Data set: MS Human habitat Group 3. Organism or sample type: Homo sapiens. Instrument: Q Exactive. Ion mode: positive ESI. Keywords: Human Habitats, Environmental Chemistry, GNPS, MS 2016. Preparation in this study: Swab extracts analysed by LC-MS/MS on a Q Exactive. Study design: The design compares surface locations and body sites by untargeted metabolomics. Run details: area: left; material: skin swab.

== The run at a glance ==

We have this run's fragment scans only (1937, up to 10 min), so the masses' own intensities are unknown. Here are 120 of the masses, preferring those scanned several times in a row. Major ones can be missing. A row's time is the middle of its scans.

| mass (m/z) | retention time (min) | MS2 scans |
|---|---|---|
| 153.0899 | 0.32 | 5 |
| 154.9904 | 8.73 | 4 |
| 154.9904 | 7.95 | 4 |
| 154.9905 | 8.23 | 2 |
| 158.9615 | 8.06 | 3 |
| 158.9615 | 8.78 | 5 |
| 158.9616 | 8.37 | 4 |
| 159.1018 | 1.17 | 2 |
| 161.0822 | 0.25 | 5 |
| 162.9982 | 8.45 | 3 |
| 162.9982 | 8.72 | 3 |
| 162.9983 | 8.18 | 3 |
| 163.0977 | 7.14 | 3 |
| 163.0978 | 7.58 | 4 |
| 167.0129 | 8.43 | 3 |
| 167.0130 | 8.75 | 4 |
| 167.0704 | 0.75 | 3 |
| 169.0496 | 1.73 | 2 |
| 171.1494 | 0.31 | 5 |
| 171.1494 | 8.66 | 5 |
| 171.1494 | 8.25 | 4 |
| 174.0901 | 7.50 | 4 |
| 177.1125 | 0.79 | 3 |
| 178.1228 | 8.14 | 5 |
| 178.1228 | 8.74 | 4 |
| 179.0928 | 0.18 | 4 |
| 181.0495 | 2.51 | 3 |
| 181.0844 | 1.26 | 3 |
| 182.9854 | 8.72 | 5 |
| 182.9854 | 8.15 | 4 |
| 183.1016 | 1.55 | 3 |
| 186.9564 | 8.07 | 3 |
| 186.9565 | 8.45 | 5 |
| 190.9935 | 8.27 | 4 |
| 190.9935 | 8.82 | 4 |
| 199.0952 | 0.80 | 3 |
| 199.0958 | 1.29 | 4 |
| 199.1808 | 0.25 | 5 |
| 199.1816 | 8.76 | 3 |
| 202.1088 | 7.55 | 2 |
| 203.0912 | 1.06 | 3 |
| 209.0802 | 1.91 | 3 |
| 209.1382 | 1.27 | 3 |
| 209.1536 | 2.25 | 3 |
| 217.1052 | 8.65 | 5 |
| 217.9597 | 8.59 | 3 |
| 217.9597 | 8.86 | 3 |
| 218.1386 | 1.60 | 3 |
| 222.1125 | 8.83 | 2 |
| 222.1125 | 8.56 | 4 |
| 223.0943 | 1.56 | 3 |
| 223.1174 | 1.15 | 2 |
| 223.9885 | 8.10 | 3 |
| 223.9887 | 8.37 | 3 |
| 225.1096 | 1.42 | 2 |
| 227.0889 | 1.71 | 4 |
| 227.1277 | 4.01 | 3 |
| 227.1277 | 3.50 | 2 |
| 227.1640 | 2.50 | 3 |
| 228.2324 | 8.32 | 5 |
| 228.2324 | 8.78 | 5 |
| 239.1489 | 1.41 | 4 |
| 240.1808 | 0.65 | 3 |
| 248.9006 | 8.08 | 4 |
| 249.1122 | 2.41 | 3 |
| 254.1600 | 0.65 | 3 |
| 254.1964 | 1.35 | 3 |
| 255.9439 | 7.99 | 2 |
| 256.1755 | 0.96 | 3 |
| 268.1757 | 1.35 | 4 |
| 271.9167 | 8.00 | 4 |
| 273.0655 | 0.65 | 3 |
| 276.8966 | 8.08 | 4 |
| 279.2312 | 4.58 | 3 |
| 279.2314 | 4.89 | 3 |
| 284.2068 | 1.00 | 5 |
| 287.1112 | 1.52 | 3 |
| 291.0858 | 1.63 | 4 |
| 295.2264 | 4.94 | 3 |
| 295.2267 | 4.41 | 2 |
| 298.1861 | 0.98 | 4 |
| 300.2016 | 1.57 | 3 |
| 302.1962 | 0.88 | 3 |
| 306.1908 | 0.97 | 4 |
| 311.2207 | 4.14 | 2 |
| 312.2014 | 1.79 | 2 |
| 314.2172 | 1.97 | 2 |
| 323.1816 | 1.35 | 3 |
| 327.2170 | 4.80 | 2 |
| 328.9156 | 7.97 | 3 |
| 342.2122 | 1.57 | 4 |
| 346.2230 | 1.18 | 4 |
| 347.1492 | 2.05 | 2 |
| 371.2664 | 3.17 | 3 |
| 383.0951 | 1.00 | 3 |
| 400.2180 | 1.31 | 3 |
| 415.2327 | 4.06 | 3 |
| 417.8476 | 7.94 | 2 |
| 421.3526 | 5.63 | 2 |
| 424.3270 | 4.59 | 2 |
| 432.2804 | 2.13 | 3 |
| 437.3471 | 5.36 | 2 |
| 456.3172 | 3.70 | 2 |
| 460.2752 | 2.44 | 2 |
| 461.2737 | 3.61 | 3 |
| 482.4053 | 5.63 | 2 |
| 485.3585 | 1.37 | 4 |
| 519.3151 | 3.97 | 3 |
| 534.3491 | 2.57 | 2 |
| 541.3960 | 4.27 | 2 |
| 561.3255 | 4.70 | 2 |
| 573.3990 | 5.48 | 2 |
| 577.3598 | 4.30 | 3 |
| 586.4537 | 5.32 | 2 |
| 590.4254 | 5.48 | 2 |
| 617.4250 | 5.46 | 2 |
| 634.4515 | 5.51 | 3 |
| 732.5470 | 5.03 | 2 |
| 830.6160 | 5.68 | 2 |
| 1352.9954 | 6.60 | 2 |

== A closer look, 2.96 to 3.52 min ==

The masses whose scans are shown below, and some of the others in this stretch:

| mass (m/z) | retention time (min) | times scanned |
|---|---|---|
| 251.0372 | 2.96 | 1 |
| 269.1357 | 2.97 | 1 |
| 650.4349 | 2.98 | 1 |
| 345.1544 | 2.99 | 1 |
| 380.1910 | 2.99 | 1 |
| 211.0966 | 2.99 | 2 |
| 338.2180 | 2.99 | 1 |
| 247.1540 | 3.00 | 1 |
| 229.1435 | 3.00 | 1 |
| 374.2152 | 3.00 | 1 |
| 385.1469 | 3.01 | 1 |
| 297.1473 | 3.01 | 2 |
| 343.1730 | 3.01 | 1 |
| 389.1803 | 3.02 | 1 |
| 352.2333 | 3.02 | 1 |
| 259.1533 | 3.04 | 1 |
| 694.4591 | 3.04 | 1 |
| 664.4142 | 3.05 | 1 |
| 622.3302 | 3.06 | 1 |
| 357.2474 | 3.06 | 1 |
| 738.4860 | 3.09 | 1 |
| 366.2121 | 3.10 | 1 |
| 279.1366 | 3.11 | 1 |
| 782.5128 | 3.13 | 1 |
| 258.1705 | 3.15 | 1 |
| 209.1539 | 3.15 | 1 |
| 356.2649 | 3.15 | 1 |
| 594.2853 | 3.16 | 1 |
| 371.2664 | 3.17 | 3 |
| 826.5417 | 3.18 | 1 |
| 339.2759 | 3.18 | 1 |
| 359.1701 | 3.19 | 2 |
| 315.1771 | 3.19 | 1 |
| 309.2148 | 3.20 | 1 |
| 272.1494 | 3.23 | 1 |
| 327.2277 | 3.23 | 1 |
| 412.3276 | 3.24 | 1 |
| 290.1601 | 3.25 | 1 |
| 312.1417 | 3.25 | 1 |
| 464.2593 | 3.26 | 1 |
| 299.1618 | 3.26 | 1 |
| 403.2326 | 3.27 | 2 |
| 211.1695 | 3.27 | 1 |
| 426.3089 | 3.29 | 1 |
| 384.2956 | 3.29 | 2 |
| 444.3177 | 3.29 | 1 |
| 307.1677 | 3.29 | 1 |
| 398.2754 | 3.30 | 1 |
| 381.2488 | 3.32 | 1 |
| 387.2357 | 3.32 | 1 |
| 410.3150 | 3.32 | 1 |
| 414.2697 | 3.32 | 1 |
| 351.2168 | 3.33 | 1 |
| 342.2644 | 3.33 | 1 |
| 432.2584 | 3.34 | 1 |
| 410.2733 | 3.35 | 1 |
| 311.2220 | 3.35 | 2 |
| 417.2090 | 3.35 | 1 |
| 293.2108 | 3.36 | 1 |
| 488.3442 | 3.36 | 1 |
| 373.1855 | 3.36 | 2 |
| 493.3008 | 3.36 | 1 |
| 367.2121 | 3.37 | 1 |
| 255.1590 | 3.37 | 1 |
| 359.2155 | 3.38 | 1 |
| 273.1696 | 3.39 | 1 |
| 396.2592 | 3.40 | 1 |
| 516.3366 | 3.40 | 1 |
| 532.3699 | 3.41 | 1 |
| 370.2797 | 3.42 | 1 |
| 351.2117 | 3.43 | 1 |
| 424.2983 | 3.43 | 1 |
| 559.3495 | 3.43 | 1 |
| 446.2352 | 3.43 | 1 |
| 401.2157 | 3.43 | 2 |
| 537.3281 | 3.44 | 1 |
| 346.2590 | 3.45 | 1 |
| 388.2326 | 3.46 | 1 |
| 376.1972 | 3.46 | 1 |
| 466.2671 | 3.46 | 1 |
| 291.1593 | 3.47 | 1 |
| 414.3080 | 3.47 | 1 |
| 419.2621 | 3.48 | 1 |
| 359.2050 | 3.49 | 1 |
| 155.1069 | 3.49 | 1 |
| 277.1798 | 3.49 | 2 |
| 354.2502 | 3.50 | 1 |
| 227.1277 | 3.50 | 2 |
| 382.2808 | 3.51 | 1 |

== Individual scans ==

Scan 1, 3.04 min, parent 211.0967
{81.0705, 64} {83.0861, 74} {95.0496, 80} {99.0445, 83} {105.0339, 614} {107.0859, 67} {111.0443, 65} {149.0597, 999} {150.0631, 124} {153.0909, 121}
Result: Likely 2-(2-Hydroxyethoxy)ethyl benzoate, O=C(OCCOCCO)c1ccccc1 (C11H14O4, [M+H]+). Likely class: Benzene and substituted derivatives.
Peak formulas, by exact mass: 81.0705: C6H9+; 83.0861: C6H11+; 95.0496: C6H7O+; 99.0445: C5H7O2+; 105.0339: C7H5O+ benzoyl; 107.0859: C8H11+; 111.0443: C6H7O2+; 149.0597: C9H9O2+ (*CCOC(=O)c1ccccc1); 153.0909: C9H13O2+
Possible structures for C11H14O4 [M+H]+ (probability): 2-(2-Hydroxyethoxy)ethyl benzoate, O=C(OCCOCCO)c1ccccc1: 70%; none of these: 30%

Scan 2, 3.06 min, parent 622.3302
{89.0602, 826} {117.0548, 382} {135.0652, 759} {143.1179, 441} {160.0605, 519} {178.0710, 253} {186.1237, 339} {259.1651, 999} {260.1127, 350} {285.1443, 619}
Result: Small ions: 143.1179 C7H15N2O+, 117.0548 C5H9O3+, 89.0602 C4H9O2+.

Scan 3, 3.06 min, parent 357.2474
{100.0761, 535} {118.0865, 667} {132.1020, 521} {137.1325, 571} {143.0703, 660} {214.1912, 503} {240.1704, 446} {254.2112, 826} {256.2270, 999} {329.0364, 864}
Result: Small ions: 143.0703 C7H11O3+, 137.1325 C10H17+, 132.1020 C6H14NO2+, 118.0865 C5H12NO2+, 100.0761 C5H10NO+.

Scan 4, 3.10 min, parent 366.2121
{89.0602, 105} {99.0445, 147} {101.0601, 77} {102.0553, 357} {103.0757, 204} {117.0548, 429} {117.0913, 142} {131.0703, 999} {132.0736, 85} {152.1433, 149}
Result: Tentative formulas, best first: C16H32NO8+, score 0.86. Assuming C16H32NO8+: fragments: 152.1433 C10H18N+, 131.0703 C6H11O3+, 117.0913 C6H13O2+, 117.0548 C5H9O3+, 103.0757 C5H11O2+, 101.0601 C5H9O2+, 99.0445 C5H7O2+, 89.0602 C4H9O2+.

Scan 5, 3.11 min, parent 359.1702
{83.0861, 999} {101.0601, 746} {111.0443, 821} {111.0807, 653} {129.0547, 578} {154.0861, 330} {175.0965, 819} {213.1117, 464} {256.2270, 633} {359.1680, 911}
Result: Neutral losses: C6H10O4 to 213.1117. Small ions: 129.0547 C6H9O3+, 111.0807 C7H11O+, 111.0443 C6H7O2+, 101.0601 C5H9O2+, 83.0861 C6H11+.

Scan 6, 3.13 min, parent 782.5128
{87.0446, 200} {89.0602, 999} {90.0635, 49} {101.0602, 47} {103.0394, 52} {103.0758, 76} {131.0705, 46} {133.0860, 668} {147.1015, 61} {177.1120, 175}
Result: Tentative composition C35H76NO17+.
Peak formulas, by exact mass: 87.0446: C4H7O2+; 89.0602: C4H9O2+; 101.0602: C5H9O2+; 103.0394: C4H7O3+; 103.0758: C5H11O2+; 131.0705: C6H11O3+; 147.1015: C7H15O3+

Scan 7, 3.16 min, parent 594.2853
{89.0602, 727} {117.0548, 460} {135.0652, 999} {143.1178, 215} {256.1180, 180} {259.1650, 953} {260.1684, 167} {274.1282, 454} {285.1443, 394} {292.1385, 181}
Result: Small ions: 143.1178 C7H15N2O+, 117.0548 C5H9O3+, 89.0602 C4H9O2+.

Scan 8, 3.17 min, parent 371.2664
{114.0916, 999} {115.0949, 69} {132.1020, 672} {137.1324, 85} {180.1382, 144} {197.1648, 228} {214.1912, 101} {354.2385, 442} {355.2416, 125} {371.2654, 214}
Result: Ion C18H35N4O4+, likely [M+H]+ of C18H34N4O4; structure open.
Peak formulas, by exact mass: 114.0916: C6H12NO+; 132.1020: C6H14NO2+; 137.1324: C10H17+; 180.1382: C11H18NO+; 197.1648: C11H21N2O+; 214.1912: C11H24N3O+; 354.2385: C18H32N3O4+; 371.2654: C18H35N4O4+ precursor

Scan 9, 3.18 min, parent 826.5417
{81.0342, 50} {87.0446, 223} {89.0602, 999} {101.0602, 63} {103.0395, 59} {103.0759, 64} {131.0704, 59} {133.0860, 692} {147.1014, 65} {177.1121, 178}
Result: Ion C37H80NO18+, likely [M+NH4]+ of C37H76O18; structure open. Likely class: Organooxygen compounds.
Peak formulas, by exact mass: 81.0342: C5H5O+; 87.0446: C4H7O2+; 89.0602: C4H9O2+; 101.0602: C5H9O2+; 103.0395: C4H7O3+; 103.0759: C5H11O2+; 131.0704: C6H11O3+; 147.1014: C7H15O3+

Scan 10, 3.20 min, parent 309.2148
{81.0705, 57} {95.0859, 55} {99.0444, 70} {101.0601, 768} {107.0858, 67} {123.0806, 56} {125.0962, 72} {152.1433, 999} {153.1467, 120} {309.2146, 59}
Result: Small ions: 152.1433 C10H18N+, 125.0962 C8H13O+, 107.0858 C8H11+, 101.0601 C5H9O2+, 99.0444 C5H7O2+, 95.0859 C7H11+, 81.0705 C6H9+.

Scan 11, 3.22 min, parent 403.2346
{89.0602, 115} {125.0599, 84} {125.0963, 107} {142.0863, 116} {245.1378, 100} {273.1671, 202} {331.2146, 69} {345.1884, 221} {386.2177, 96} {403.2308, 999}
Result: Small ions: 142.0863 C7H12NO2+, 125.0963 C8H13O+, 125.0599 C7H9O2+, 89.0602 C4H9O2+.

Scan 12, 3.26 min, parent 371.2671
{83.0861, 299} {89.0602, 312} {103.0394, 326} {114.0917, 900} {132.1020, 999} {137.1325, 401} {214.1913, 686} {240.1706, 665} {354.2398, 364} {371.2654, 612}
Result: Tentative composition C18H35N4O4+.
Peak formulas, by exact mass: 83.0861: C6H11+; 103.0394: C4H7O3+; 114.0917: C6H12NO+; 132.1020: C6H14NO2+; 137.1325: C10H17+; 214.1913: C11H24N3O+; 240.1706: C12H22N3O2+; 354.2398: C18H32N3O4+; 371.2654: C18H35N4O4+ precursor

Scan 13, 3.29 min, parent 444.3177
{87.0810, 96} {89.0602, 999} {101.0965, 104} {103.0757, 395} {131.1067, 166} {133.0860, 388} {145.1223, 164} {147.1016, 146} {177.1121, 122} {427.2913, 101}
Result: Ion C20H46NO9+, likely [M+NH4]+ of C20H42O9; structure open. Likely class: Organooxygen compounds.
Peak formulas, by exact mass: 87.0810: C5H11O+; 89.0602: C4H9O2+; 101.0965: C6H13O+; 103.0757: C5H11O2+; 131.1067: C7H15O2+; 145.1223: C8H17O2+; 147.1016: C7H15O3+; 427.2913: C20H43O9+

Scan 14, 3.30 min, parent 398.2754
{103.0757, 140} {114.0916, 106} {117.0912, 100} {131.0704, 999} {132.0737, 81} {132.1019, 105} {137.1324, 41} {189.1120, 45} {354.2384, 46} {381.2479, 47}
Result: Tentative composition C18H40NO8+.
Peak formulas, by exact mass: 103.0757: C5H11O2+; 117.0912: C6H13O2+; 131.0704: C6H11O3+; 137.1324: C10H17+; 189.1120: C9H17O4+; 381.2479: C18H37O8+

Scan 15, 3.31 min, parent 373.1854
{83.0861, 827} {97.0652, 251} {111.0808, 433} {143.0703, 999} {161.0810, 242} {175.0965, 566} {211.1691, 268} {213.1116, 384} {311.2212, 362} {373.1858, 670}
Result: Ion C18H29O8+, likely [M+H]+ of C18H28O8; structure open.
Peak formulas, by exact mass: 83.0861: C6H11+; 97.0652: C6H9O+; 111.0808: C7H11O+; 143.0703: C7H11O3+; 161.0810: C7H13O4+; 175.0965: C8H15O4+; 211.1691: C13H23O2+; 213.1116: C11H17O4+; 373.1858: C18H29O8+ precursor

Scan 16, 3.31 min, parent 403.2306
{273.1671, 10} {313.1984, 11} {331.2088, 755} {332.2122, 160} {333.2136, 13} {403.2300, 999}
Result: Ion C18H36NaO8+, likely [M+Na]+ of C18H36O8; structure open.
Peak formulas, by exact mass: 331.2088: C15H32NaO6+; 403.2300: C18H36NaO8+ precursor

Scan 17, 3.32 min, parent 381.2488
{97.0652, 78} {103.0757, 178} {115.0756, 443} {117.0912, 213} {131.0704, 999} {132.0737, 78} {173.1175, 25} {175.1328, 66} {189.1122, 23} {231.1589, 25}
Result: Tentative composition C18H37O8+. Another ion of the same compound would help confirm this.
Peak formulas, by exact mass: 97.0652: C6H9O+; 103.0757: C5H11O2+; 115.0756: C6H11O2+; 117.0912: C6H13O2+; 131.0704: C6H11O3+; 175.1328: C9H19O3+

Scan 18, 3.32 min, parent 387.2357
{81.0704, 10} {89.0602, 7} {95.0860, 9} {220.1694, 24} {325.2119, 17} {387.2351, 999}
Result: The ion is C18H36NaO7+. Another ion of the same compound would help confirm this.

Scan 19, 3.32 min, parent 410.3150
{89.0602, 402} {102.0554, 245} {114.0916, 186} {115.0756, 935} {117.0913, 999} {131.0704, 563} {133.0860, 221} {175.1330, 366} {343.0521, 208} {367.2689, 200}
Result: Small ions: 131.0704 C6H11O3+, 117.0913 C6H13O2+, 115.0756 C6H11O2+, 114.0916 C6H12NO+, 102.0554 C4H8NO2+, 89.0602 C4H9O2+.

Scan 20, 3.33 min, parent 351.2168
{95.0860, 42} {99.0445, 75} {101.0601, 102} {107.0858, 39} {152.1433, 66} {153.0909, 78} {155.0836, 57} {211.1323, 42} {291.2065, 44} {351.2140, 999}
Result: Tentative formulas, best first: C20H31O5+, score 0.83. Assuming C20H31O5+: fragment formulas: 211.1323 C12H19O3+, 153.0909 C9H13O2+, 107.0858 C8H11+, 101.0601 C5H9O2+, 99.0445 C5H7O2+, 95.0860 C7H11+.

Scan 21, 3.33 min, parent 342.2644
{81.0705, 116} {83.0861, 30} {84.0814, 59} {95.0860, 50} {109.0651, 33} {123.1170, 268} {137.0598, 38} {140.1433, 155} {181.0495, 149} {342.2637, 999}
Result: Tentative composition C19H36NO4+.
Peak formulas, by exact mass: 81.0705: C6H9+; 83.0861: C6H11+; 84.0814: C5H10N+; 95.0860: C7H11+; 109.0651: C7H9O+; 123.1170: C9H15+; 137.0598: C8H9O2+; 140.1433: C9H18N+; 342.2637: C19H36NO4+ precursor

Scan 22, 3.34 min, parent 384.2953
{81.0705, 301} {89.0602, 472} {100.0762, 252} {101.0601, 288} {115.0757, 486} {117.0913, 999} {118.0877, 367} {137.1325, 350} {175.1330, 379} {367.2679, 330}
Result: Tentative composition C18H42NO7+. A better scan would help confirm this.
Peak formulas, by exact mass: 81.0705: C6H9+; 89.0602: C4H9O2+; 101.0601: C5H9O2+; 115.0757: C6H11O2+; 117.0913: C6H13O2+; 137.1325: C10H17+; 175.1330: C9H19O3+

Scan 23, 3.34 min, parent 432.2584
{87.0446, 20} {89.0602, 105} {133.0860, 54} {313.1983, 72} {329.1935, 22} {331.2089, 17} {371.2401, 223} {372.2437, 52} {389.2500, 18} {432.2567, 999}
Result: Small ions: 89.0602 C4H9O2+, 87.0446 C4H7O2+.

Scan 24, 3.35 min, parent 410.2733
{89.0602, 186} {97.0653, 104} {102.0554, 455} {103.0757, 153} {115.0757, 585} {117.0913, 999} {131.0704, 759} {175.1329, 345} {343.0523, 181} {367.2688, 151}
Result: Tentative formulas, best first: C19H40NO8+, score 0.34. Neutral losses: HNCO to 367.2688. Small ions: 131.0704 C6H11O3+, 117.0913 C6H13O2+, 115.0757 C6H11O2+, 103.0757 C5H11O2+, 102.0554 C4H8NO2+, 97.0653 C6H9O+, 89.0602 C4H9O2+.

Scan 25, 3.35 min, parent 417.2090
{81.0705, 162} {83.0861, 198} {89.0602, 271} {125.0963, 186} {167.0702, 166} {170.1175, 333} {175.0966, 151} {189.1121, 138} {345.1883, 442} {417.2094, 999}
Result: Small ions: 125.0963 C8H13O+, 89.0602 C4H9O2+, 83.0861 C6H11+, 81.0705 C6H9+.

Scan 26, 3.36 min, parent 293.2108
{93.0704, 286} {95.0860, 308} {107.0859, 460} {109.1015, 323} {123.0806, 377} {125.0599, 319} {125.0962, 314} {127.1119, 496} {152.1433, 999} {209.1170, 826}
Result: The ion is C18H29O3+.
Peak formulas, by exact mass: 93.0704: C7H9+; 95.0860: C7H11+; 107.0859: C8H11+; 109.1015: C8H13+; 123.0806: C8H11O+; 125.0599: C7H9O2+; 125.0962: C8H13O+; 127.1119: C8H15O+; 209.1170: C12H17O3+

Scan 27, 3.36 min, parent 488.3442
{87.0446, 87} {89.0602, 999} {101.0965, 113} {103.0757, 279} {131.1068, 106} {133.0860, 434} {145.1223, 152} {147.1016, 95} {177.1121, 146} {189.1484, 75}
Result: Ion C22H50NO10+, likely [M+NH4]+ of C22H46O10; structure open. Likely class: Organooxygen compounds.
Peak formulas, by exact mass: 87.0446: C4H7O2+; 89.0602: C4H9O2+; 101.0965: C6H13O+; 103.0757: C5H11O2+; 131.1068: C7H15O2+; 145.1223: C8H17O2+; 147.1016: C7H15O3+; 189.1484: C10H21O3+

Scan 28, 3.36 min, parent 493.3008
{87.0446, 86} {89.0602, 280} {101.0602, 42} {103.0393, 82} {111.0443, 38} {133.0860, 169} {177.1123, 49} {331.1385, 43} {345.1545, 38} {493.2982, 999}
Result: Elutes with scan 27, and the two masses fit one molecule, C22H46O10, as [M+NH4]+ there and [M+Na]+ here. So this ion is probably C22H46NaO10+.
Peak formulas, by exact mass: 87.0446: C4H7O2+; 89.0602: C4H9O2+; 101.0602: C5H9O2+; 103.0393: C4H7O3+; 111.0443: C6H7O2+; 493.2982: C22H46NaO10+ precursor

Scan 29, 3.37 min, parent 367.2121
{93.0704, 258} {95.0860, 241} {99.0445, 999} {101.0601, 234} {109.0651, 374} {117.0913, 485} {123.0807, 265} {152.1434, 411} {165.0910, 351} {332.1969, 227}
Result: Ion C20H31O6+, likely [M+H]+ of C20H30O6; structure open. A better scan would help confirm this.
Peak formulas, by exact mass: 93.0704: C7H9+; 95.0860: C7H11+; 99.0445: C5H7O2+; 101.0601: C5H9O2+; 109.0651: C7H9O+; 117.0913: C6H13O2+; 123.0807: C8H11O+; 165.0910: C10H13O2+

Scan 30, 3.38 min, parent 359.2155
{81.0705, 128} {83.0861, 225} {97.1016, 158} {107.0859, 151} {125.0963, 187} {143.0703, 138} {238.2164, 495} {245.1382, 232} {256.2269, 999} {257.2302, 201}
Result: Small ions: 143.0703 C7H11O3+, 125.0963 C8H13O+, 107.0859 C8H11+, 97.1016 C7H13+, 83.0861 C6H11+, 81.0705 C6H9+.

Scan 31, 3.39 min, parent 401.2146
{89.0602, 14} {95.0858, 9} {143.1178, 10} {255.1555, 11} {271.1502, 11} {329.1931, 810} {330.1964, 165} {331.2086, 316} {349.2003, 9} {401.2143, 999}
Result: Tentative composition C18H34NaO8+.
Peak formulas, by exact mass: 329.1931: C15H30NaO6+; 331.2086: C15H32NaO6+; 401.2143: C18H34NaO8+ precursor

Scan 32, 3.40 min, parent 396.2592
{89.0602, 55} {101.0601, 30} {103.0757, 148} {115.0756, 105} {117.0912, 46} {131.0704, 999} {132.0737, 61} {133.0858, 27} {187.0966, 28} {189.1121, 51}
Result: Tentative composition C18H38NO8+.
Peak formulas, by exact mass: 89.0602: C4H9O2+; 103.0757: C5H11O2+; 115.0756: C6H11O2+; 117.0912: C6H13O2+; 131.0704: C6H11O3+; 189.1121: C9H17O4+

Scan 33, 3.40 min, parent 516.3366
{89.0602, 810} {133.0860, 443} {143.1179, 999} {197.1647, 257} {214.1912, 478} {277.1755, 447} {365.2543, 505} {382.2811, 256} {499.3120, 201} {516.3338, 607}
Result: Neutral losses: NH3 to 499.3120. Small ions: 143.1179 C7H15N2O+, 89.0602 C4H9O2+.

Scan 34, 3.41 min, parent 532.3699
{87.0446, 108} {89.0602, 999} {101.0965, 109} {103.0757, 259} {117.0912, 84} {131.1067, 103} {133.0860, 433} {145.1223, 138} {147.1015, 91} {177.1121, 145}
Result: Ion C24H54NO11+, likely [M+NH4]+ of C24H50O11; structure open. A better scan would help confirm this.
Peak formulas, by exact mass: 87.0446: C4H7O2+; 89.0602: C4H9O2+; 101.0965: C6H13O+; 103.0757: C5H11O2+; 117.0912: C6H13O2+; 131.1067: C7H15O2+; 145.1223: C8H17O2+; 147.1015: C7H15O3+
Possible structures for C24H50O11 [M+NH4]+ (probability): CCCOCCOCCOCCOCCOCCOCCOCCOCCOCCOCCOC: 25%; COCCOCCOCCOCCOCCOCCOCCOCCOCCOCCOC(C)C: 20%; none of these: 55%

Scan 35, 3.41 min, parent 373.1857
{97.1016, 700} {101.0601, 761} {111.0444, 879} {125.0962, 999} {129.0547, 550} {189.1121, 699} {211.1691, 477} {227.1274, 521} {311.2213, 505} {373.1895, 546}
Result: Neutral losses: C6H10O4 to 227.1274. Small ions: 129.0547 C6H9O3+, 125.0962 C8H13O+, 111.0444 C6H7O2+, 101.0601 C5H9O2+, 97.1016 C7H13+.

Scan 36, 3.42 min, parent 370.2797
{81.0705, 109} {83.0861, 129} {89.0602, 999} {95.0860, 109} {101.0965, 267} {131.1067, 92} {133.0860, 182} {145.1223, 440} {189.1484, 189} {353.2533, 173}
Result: Ion C17H40NO7+, likely [M+NH4]+ of C17H36O7; structure open. Likely class: Organooxygen compounds.
Peak formulas, by exact mass: 81.0705: C6H9+; 83.0861: C6H11+; 89.0602: C4H9O2+; 95.0860: C7H11+; 101.0965: C6H13O+; 131.1067: C7H15O2+; 145.1223: C8H17O2+; 189.1484: C10H21O3+; 353.2533: C17H37O7+

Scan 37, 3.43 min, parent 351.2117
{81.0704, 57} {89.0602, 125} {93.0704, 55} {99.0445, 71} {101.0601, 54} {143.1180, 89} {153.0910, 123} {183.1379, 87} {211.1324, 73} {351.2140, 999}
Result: Tentative formulas, best first: C15H31N2O7+, score 0.09. Small ions: 143.1180 C7H15N2O+, 101.0601 C5H9O2+, 99.0445 C5H7O2+, 93.0704 C7H9+, 89.0602 C4H9O2+, 81.0704 C6H9+.

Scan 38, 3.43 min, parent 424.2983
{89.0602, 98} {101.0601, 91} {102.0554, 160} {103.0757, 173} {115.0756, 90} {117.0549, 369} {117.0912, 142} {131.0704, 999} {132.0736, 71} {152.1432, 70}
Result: Small ions: 152.1432 C10H18N+, 131.0704 C6H11O3+, 117.0912 C6H13O2+, 117.0549 C5H9O3+, 115.0756 C6H11O2+, 103.0757 C5H11O2+, 102.0554 C4H8NO2+, 101.0601 C5H9O2+, 89.0602 C4H9O2+.

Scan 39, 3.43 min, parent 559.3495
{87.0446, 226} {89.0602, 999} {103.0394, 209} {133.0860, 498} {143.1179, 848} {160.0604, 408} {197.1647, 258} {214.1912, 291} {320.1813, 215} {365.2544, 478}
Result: Tentative formulas, best first: C30H47N4O6+, score 0.11. Small ions: 143.1179 C7H15N2O+, 103.0394 C4H7O3+, 89.0602 C4H9O2+, 87.0446 C4H7O2+.

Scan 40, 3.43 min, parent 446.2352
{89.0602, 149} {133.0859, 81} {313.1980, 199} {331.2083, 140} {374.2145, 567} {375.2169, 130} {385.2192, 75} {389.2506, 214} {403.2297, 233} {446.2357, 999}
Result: Neutral losses: HNCO to 403.2297. Small ions: 89.0602 C4H9O2+.

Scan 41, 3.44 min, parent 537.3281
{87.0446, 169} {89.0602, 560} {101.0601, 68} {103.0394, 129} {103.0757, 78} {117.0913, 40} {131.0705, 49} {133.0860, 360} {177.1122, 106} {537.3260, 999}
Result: Tentative formulas, best first: C26H49O11+, score 0.39; C27H45N4O7+, score 0.11. Small ions: 131.0705 C6H11O3+, 117.0913 C6H13O2+, 103.0757 C5H11O2+, 103.0394 C4H7O3+, 101.0601 C5H9O2+, 89.0602 C4H9O2+, 87.0446 C4H7O2+.

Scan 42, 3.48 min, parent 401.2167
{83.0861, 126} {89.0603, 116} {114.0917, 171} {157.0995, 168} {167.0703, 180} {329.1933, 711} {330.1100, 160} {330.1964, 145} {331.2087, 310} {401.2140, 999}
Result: Small ions: 114.0917 C6H12NO+, 89.0603 C4H9O2+, 83.0861 C6H11+.

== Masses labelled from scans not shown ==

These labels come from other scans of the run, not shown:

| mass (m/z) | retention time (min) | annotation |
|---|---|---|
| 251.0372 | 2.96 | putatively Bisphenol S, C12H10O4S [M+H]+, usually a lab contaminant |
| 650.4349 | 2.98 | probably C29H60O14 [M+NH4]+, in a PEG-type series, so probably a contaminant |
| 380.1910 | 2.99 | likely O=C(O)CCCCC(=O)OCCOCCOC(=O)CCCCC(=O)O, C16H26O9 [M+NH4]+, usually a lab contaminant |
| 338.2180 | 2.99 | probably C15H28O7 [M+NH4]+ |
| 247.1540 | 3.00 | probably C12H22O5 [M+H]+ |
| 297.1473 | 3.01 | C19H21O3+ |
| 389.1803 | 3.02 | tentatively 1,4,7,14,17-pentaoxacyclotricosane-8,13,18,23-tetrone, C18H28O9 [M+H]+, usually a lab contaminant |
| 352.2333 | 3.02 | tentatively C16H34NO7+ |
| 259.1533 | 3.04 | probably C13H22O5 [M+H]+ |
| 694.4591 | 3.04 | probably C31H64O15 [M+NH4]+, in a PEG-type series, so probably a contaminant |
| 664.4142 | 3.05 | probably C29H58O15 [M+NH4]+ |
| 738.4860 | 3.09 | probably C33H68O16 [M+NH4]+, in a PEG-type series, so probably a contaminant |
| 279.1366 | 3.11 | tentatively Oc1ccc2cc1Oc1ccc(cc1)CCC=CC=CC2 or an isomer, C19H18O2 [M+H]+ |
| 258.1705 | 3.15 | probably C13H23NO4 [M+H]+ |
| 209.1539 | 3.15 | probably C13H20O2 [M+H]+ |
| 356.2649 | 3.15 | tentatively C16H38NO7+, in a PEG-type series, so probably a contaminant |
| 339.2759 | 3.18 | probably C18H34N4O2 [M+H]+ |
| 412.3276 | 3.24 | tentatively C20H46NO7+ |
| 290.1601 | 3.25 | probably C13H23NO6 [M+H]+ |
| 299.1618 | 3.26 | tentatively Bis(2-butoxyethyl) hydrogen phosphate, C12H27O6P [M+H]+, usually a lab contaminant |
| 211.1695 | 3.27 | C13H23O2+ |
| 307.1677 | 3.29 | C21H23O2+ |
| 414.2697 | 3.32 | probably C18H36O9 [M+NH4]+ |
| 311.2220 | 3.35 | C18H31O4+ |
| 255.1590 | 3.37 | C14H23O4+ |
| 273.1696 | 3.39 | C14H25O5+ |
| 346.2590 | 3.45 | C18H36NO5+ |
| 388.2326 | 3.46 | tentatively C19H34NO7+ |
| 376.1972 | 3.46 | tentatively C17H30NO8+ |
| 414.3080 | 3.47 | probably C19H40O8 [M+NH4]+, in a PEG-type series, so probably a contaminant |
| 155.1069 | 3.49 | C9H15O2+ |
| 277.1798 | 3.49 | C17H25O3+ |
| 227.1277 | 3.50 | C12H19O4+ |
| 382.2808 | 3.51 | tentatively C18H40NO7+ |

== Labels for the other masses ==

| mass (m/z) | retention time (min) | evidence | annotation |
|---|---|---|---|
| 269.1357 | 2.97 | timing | probably [M+Na]+ of the molecule that gives 247.1540 (C12H22O5) |
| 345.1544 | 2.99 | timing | probably [M+H-H2O]+ of the molecule that gives 380.1910 (likely O=C(O)CCCCC(=O)OCCOCCOC(=O)CCCCC(=O)O), usually a lab contaminant |
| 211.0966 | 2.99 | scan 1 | likely 2-(2-Hydroxyethoxy)ethyl benzoate, C11H14O4 [M+H]+, usually a lab contaminant |
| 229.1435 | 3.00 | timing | probably [M+H-H2O]+ of the molecule that gives 247.1540 (C12H22O5) |
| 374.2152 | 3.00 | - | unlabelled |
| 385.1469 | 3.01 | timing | probably [M+Na]+ of the molecule that gives 380.1910 (likely O=C(O)CCCCC(=O)OCCOCCOC(=O)CCCCC(=O)O), usually a lab contaminant |
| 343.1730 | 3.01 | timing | probably [M+Na]+ of the molecule that gives 338.2180 (C15H28O7) |
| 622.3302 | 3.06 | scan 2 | unlabelled |
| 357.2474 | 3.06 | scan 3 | unlabelled |
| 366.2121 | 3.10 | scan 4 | unlabelled |
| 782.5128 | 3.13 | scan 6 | tentatively C35H76NO17+, in a PEG-type series, so probably a contaminant |
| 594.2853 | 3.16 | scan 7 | unlabelled |
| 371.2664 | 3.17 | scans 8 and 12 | probably C18H34N4O4 [M+H]+ |
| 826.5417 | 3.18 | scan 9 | probably C37H76O18 [M+NH4]+, in a PEG-type series, so probably a contaminant |
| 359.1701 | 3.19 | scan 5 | unlabelled |
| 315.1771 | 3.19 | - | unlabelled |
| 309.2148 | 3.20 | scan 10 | unlabelled |
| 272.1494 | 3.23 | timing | probably [M+H-H2O]+ of the molecule that gives 290.1601 (C13H23NO6) |
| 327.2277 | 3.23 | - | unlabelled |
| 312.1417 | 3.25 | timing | probably [M+Na]+ of the molecule that gives 290.1601 (C13H23NO6) |
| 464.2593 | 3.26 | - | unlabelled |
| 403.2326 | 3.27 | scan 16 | probably C18H36O8 [M+Na]+ |
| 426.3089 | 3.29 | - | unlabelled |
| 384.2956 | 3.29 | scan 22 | tentatively C18H42NO7+ |
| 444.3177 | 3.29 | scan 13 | probably C20H42O9 [M+NH4]+, in a PEG-type series, so probably a contaminant |
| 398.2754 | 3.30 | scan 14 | tentatively C18H40NO8+ |
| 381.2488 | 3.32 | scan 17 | tentatively C18H37O8+ |
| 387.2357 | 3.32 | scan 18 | probably C18H36NaO7+ |
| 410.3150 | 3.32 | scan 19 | unlabelled |
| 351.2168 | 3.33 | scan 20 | unlabelled |
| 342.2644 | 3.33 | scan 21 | tentatively C19H36NO4+ |
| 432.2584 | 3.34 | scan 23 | unlabelled |
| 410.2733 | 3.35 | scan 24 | unlabelled |
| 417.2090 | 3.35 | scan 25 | unlabelled |
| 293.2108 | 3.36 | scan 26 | C18H29O3+ |
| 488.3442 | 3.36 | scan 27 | probably C22H46O10 [M+NH4]+, in a PEG-type series, so probably a contaminant |
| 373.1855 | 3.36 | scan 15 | probably C18H28O8 [M+H]+ |
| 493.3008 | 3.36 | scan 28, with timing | probably [M+Na]+ of the molecule that gives 488.3442 (C22H46O10), in a PEG-type series, so probably a contaminant |
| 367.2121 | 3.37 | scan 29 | probably C20H30O6 [M+H]+ |
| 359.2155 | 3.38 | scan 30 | unlabelled |
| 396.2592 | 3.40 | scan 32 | tentatively C18H38NO8+ |
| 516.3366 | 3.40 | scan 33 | unlabelled |
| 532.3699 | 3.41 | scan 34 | probably C24H50O11 [M+NH4]+, in a PEG-type series, so probably a contaminant |
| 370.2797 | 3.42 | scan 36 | probably C17H36O7 [M+NH4]+ |
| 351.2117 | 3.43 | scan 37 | unlabelled |
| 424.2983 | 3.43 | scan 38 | unlabelled |
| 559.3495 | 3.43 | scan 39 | unlabelled |
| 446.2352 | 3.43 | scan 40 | unlabelled |
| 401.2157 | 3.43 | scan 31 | tentatively C18H34NaO8+ |
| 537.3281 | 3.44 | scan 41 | unlabelled |
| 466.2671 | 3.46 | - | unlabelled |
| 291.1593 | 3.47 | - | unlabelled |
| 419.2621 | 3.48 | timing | probably [M+Na]+ of the molecule that gives 414.3080 (C19H40O8), in a PEG-type series, so probably a contaminant |
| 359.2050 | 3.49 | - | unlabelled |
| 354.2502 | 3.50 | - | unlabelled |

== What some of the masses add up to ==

- At 2.99 min, 3 masses probably come from one molecule, likely O=C(O)CCCCC(=O)OCCOCCOC(=O)CCCCC(=O)O (C16H26O9), usually a lab contaminant: 380.1910 [M+NH4]+, 385.1469 [M+Na]+ and 345.1544 [M+H-H2O]+.
- At 2.99 min, 2 masses probably come from one molecule, C15H28O7: 338.2180 [M+NH4]+ and 343.1730 [M+Na]+.
- At 3.00 min, 3 masses probably come from one molecule, C12H22O5: 247.1540 [M+H]+, 269.1357 [M+Na]+ and 229.1435 [M+H-H2O]+.
- At 3.25 min, 3 masses probably come from one molecule, C13H23NO6: 290.1601 [M+H]+, 312.1417 [M+Na]+ and 272.1494 [M+H-H2O]+.
- At 3.36 min, 2 masses probably come from one molecule, C22H46O10, in a PEG-type series, so probably a contaminant: 488.3442 [M+NH4]+ and 493.3008 [M+Na]+.
- At 3.47 min, 2 masses probably come from one molecule, C19H40O8, in a PEG-type series, so probably a contaminant: 414.3080 [M+NH4]+ and 419.2621 [M+Na]+.